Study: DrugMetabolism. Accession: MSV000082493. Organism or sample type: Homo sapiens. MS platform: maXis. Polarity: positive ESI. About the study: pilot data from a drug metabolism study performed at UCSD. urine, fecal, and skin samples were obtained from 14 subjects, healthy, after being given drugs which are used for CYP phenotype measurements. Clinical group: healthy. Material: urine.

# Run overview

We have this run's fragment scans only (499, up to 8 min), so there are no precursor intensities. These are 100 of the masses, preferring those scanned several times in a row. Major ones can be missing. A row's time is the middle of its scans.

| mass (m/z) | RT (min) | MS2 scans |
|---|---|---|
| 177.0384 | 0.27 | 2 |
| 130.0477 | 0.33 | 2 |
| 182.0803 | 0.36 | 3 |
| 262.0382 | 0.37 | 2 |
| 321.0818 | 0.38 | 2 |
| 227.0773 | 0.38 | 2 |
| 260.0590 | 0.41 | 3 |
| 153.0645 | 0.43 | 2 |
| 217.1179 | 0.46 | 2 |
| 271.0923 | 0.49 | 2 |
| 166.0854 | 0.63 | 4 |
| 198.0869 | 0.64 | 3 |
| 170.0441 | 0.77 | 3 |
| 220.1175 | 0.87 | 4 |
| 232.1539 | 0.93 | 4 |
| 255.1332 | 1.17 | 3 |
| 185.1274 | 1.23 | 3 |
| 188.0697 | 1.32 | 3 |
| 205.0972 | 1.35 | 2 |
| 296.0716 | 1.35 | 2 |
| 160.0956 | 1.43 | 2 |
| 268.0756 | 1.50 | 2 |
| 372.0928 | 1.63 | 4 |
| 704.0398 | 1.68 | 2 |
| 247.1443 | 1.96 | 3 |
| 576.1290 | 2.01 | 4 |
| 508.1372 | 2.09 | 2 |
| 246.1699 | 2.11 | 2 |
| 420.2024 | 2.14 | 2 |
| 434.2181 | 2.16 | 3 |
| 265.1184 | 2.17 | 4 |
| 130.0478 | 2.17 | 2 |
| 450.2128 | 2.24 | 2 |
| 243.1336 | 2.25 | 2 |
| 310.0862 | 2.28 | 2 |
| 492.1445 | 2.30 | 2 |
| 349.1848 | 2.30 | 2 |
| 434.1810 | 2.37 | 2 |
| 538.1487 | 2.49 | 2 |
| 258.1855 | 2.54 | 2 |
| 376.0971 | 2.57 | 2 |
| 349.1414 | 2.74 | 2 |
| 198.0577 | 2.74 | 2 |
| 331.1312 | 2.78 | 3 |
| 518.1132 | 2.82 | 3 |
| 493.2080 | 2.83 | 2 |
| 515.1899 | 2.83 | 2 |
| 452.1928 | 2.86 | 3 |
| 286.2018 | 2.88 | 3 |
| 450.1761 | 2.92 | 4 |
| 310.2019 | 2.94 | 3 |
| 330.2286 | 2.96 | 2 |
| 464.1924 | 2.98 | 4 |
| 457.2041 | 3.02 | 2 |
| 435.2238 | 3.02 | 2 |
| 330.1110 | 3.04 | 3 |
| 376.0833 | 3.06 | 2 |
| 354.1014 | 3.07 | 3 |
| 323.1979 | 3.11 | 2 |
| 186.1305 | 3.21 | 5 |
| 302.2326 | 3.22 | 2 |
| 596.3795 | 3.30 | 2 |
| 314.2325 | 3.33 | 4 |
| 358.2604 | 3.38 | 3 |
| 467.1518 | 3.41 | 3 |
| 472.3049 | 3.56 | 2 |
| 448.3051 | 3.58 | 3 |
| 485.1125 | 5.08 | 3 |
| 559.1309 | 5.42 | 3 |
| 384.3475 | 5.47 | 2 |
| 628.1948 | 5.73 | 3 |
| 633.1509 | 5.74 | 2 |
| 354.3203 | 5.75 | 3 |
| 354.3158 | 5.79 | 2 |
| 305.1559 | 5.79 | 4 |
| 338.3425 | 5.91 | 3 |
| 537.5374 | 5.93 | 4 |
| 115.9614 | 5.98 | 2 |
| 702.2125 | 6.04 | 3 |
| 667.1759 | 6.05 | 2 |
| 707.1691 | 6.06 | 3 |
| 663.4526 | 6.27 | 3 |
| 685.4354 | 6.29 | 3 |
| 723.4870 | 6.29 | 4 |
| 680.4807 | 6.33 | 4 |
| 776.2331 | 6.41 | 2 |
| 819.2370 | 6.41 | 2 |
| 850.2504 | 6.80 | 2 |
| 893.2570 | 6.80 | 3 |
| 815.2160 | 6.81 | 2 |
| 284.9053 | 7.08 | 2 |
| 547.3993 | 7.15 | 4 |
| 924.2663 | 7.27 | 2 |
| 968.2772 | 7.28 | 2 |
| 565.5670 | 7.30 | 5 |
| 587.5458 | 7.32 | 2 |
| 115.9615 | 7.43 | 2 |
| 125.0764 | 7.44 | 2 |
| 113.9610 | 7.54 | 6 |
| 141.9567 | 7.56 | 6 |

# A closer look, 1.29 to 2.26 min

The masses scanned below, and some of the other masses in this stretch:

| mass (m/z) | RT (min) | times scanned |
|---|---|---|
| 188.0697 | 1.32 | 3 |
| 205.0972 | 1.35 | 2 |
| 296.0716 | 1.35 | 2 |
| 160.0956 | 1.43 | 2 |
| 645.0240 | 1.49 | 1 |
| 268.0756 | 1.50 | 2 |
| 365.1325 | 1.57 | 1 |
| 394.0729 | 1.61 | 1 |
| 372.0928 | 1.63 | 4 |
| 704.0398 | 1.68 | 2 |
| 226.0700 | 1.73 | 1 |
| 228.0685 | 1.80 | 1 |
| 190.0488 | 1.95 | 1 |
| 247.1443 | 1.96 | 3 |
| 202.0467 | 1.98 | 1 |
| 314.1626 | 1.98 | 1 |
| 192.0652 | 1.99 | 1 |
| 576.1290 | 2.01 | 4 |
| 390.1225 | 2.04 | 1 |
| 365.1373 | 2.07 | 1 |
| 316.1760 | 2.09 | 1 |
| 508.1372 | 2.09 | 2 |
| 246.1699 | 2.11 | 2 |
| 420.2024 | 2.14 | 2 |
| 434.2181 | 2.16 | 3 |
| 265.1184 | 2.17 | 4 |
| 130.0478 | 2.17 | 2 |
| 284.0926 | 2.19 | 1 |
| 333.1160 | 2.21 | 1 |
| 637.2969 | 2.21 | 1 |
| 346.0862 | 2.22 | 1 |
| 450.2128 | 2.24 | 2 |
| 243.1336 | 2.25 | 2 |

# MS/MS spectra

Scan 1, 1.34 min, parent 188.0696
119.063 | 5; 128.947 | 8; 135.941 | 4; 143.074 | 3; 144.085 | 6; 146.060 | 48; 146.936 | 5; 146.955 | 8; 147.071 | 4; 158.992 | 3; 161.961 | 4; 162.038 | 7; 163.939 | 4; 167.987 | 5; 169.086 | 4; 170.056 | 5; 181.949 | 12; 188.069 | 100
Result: Ion formula C11H10NO2+; adduct and structure open.

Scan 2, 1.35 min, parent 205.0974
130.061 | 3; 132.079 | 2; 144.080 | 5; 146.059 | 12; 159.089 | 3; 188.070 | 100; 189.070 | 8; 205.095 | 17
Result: C11H12N2O2, seen as [M+H]+. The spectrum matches Tryptophan, NC(Cc1c[nH]c2ccccc12)C(=O)O (MSI level 2). Alternative with the same formula: O=C(O)CNCc1c[nH]c2ccccc12. Class: Organoheterocyclic compounds > Indoles and derivatives.
Annotated peaks: 205.095: C11H13N2O2+ precursor; 188.070: C11H10NO2+ (loss of NH3); 146.059: C9H8NO+ (loss of C2H5NO); 144.080: C10H10N+ (loss of CH3NO2); 132.079: C9H10N+ (loss of C2H3NO2)

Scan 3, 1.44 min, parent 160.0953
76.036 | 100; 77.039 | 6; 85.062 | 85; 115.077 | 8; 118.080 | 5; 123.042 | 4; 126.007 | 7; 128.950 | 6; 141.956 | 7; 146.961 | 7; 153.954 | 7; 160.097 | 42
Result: Ion formula probably C7H14NO3+. This scan alone may not settle the call. Some main peaks are unassigned, so the spectrum may be mixed.

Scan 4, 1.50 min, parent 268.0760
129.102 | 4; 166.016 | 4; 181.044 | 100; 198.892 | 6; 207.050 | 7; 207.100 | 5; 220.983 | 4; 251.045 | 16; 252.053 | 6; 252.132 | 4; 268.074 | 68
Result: Ion formula probably C11H14N3O3S+. This scan alone may not settle the call.
Candidates for C11H13N3O3S [M+H]+, with the chance of each: COc1ccc2nc(SCC(N)C(=O)O)[nH]c2c1 (29%); something else (71%)
Annotated peaks: 268.074: C11H14N3O3S+ precursor; 251.045: C11H11N2O3S+ (loss of NH3); 181.044: C8H9N2OS+ (loss of C3H5NO2)

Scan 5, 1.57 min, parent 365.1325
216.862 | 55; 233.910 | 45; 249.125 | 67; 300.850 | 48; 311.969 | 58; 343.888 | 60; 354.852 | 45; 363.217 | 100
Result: Ion formula C20H22NaO5+; adduct and structure open. Another ion of the same compound would help confirm this.

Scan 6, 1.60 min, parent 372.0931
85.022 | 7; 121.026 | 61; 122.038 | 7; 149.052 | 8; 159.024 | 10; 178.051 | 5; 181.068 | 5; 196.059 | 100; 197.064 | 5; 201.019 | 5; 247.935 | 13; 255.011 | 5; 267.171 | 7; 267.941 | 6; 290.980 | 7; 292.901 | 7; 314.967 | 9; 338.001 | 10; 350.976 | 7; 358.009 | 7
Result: Likely formula C15H17NO10 ([M+H]+, ion C15H18NO10+). This scan alone may not settle the call.
Candidates for C15H17NO10 [M+H]+, with the chance of each: O=C(O)CNC(=O)c1ccccc1OC1OC(C(=O)O)C(O)C(O)C1O (18%); O=C(O)CNC(=O)c1ccc(OC2OC(C(=O)O)C(O)C(O)C2O)cc1 (in silico) (6%); salicyluric beta-glucuronide, O=C(CNC(=O)c1ccccc1O)OC1OC(C(=O)O)C(O)C(O)C1O (4%); something else (72%)
Annotated peaks: 255.011: C10H7O8+; 196.059: C9H10NO4+; 181.068: C6H13O6+; 178.051: C9H8NO3+

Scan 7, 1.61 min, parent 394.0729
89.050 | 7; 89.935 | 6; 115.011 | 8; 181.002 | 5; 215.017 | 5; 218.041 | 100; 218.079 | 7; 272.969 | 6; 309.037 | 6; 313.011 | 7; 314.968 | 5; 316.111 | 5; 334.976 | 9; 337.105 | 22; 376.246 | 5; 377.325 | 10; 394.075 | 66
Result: Elutes with scan 6, and the two masses fit one molecule, C15H17NO10, as [M+H]+ there and [M+Na]+ here. The ion is then C15H17NNaO10+.
Candidates for C15H17NO10 [M+Na]+, with the chance of each: O=C(O)CNC(=O)c1ccccc1OC1OC(C(=O)O)C(O)C(O)C1O (16%); salicyluric beta-glucuronide, O=C(CNC(=O)c1ccccc1O)OC1OC(C(=O)O)C(O)C(O)C1O (3%); something else (81%)
Annotated peaks: 394.075: C15H17NNaO10+ precursor; 218.041: C9H9NNaO4+

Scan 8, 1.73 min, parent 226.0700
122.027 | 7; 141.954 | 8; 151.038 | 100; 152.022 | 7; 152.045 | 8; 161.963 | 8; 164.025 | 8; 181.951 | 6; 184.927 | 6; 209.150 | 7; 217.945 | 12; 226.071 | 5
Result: Ion formula probably C10H12NO5+.
Annotated peaks: 226.071: C10H12NO5+ precursor; 151.038: C8H7O3+ (loss of C2H5NO2)

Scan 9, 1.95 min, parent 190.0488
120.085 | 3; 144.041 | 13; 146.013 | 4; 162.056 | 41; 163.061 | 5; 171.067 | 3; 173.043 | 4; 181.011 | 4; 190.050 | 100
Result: Ion formula C10H8NO3+; adduct and structure open. This scan alone may not settle the call.

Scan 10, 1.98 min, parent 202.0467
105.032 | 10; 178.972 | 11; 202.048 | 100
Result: Ion formula C9H9NNaO3+; adduct and structure open. Another ion of the same compound would help confirm this.

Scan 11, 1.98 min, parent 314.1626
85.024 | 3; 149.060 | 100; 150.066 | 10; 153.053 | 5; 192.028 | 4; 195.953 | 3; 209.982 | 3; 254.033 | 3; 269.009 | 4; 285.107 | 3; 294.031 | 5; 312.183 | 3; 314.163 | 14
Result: Ranked ion formulas (unconfirmed): C15H24NO6+ 0.08. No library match.

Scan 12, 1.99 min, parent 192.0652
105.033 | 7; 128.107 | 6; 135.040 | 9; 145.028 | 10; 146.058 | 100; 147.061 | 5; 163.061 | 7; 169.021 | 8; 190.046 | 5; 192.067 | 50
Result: Mass differences fit CH2O2 to 146.058. Ranked ion formulas (unconfirmed): C10H10NO3+ 0.95. Top candidate: [M+H]+ of C10H9NO3. Under C10H10NO3+: assigned ions: 146.058 C9H8NO+, 145.028 C9H5O2+, 105.033 C7H5O+. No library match.

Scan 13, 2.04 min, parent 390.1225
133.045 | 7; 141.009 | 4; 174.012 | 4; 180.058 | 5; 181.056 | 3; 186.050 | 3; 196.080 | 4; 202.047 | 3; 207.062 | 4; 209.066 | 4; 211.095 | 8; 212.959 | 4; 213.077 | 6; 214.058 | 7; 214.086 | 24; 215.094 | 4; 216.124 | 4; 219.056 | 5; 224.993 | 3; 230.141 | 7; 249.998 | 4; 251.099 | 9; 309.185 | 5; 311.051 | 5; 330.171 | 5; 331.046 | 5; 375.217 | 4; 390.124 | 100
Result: Likely formula C16H24NO8S ([M]+, ion C16H24NO8S+). Likely class: Cinnamic acids and derivatives. This scan alone may not settle the call.
Candidates for C16H24NO8S [M]+, with the chance of each: COc1cc(C=CC(=O)OCC[N+](C)(C)C)cc(OC)c1OS(=O)(=O)O (in silico) (12%); something else (88%)
Annotated peaks: 390.124: C16H24NO8S+ precursor; 331.046: C13H15O8S+ (loss of C3H9N); 216.124: C10H18NO4+; 214.086: C13H12NO2+; 213.077: C7H17O5S+; 211.095: C11H15O4+; 209.066: C7H13O7+; 202.047: C11H8NO3+

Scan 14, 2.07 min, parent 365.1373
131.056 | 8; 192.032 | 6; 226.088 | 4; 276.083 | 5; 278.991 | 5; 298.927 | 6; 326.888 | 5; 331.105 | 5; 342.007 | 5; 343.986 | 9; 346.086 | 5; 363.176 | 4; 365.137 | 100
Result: Ion formula C20H22NaO5+; adduct and structure open. Another ion of the same compound would help confirm this.

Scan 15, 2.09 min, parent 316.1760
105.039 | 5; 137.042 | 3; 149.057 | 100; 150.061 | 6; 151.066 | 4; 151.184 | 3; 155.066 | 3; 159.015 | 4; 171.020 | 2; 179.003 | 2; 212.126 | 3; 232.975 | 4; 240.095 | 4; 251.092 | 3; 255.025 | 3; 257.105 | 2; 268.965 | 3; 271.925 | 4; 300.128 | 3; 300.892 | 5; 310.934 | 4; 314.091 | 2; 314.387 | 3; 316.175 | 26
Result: Ion formula probably C15H26NO6+. This scan alone may not settle the call. Some main peaks are unassigned, so the spectrum may be mixed.

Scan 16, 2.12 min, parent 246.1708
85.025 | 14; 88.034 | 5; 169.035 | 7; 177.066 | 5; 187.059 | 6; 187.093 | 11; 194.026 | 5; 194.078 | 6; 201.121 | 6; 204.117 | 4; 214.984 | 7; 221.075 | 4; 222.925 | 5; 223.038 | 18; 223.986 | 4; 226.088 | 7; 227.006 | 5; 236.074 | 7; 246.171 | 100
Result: Ion formula probably C12H24NO4+. This scan alone may not settle the call.

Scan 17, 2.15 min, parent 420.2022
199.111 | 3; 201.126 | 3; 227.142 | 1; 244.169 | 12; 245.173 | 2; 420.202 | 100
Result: [M+H]+ of C22H29NO7; a weak lead is O=C(O)C1OC(Oc2ccc3c(c2)C24CCCCC2C(C3)NCC4)C(O)C(O)C1O or something close to it. Likely class: Morphinans.
Annotated peaks: 420.202: C22H30NO7+ precursor; 244.169: C16H22NO+; 227.142: C16H19O+; 201.126: C14H17O+; 199.111: C14H15O+

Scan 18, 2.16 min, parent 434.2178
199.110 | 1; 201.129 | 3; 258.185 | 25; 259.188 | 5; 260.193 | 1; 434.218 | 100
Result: [M+H]+ of C23H31NO7; a weak lead is dextrorphan O-glucuronide, CN1CCC23CCCCC2C1Cc1ccc(OC2OC(C(=O)O)C(O)C(O)C2O)cc13 or something close to it.
Annotated peaks: 434.218: C23H32NO7+ precursor; 258.185: C17H24NO+; 201.129: C14H17O+; 199.110: C14H15O+

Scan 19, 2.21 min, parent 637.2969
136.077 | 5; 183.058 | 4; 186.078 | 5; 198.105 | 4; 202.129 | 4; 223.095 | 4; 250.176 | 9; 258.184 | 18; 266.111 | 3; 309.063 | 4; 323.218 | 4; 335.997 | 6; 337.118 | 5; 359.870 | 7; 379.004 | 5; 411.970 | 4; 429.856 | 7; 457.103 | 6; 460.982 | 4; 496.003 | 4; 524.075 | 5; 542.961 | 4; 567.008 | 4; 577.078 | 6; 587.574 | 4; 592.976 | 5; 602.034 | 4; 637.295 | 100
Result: Ion formula C31H45N2O12+; adduct and structure open. This scan alone may not settle the call.

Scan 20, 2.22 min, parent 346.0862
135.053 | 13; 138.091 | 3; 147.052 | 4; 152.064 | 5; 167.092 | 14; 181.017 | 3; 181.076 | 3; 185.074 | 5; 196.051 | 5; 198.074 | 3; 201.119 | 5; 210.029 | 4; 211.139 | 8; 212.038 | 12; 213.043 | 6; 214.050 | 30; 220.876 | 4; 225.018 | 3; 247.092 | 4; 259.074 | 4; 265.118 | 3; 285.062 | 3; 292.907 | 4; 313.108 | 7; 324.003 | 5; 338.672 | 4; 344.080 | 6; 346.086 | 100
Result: Likely formula C16H15N3O4S ([M+H]+, ion C16H16N3O4S+). Likely class: Benzimidazoles. This scan alone may not settle the call.
Candidates for C16H15N3O4S [M+H]+, with the chance of each: COc1c(C(=O)O)cnc(CSc2nc3ccc(O)cc3[nH]2)c1C (in silico) (17%); something else (83%)
Annotated peaks: 346.086: C16H16N3O4S+ precursor; 247.092: C13H15N2OS+ (loss of C3HNO3); 214.050: C12H8NO3+; 212.038: C9H10NO3S+; 198.074: C9H12NO4+; 196.051: C11H6N3O+; 181.076: C12H9N2+; 138.091: C8H12NO+

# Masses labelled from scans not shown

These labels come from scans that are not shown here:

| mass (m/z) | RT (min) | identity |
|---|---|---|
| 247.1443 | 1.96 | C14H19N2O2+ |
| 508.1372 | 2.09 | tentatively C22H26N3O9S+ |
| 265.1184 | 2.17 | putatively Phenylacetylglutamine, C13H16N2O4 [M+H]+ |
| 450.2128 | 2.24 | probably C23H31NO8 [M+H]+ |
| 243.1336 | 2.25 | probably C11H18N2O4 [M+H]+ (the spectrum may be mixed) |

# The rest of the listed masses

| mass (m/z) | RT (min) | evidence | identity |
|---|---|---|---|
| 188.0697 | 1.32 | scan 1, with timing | probably [M+H-NH3]+ of the molecule that gives 205.0972 (putatively Tryptophan or an isomer) |
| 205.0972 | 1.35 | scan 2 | putatively Tryptophan or an isomer, C11H12N2O2 [M+H]+ |
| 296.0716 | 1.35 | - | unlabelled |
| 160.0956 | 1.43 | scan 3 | tentatively C7H14NO3+ (the spectrum may be mixed) |
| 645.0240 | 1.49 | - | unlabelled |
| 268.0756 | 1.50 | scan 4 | tentatively C11H14N3O3S+ |
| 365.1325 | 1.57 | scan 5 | probably C20H22NaO5+ |
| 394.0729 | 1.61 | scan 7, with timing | probably [M+Na]+ of the molecule that gives 372.0928 (C15H17NO10) |
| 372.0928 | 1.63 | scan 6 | probably C15H17NO10 [M+H]+ |
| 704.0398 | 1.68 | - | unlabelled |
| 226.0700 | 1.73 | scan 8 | tentatively C10H12NO5+ |
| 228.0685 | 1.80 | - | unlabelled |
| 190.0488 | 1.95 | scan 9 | probably C10H8NO3+ |
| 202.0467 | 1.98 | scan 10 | probably C9H9NNaO3+ |
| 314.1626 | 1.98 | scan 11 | unlabelled |
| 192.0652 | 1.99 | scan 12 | unlabelled |
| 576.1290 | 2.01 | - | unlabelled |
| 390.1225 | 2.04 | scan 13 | probably C16H24NO8S [M]+ |
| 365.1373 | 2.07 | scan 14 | probably C20H22NaO5+ |
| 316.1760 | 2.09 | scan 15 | tentatively C15H26NO6+ (the spectrum may be mixed) |
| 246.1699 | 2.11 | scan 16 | tentatively C12H24NO4+ |
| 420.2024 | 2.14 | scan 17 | tentatively O=C(O)C1OC(Oc2ccc3c(c2)C24CCCCC2C(C3)NCC4)C(O)C(O)C1O or an isomer, C22H29NO7 [M+H]+ |
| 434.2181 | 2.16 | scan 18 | tentatively dextrorphan O-glucuronide or an isomer, C23H31NO7 [M+H]+ |
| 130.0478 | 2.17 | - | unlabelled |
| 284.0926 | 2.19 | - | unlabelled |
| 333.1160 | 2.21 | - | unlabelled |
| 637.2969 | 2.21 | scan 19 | probably C31H45N2O12+ |
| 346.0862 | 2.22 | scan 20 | probably C16H15N3O4S [M+H]+ |

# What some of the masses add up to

- At 1.35 min, 2 masses probably come from one molecule, putatively Tryptophan or an isomer (C11H12N2O2): 205.0972 [M+H]+ and 188.0697 [M+H-NH3]+.
- At 1.63 min, 2 masses probably come from one molecule, C15H17NO10: 372.0928 [M+H]+ and 394.0729 [M+Na]+.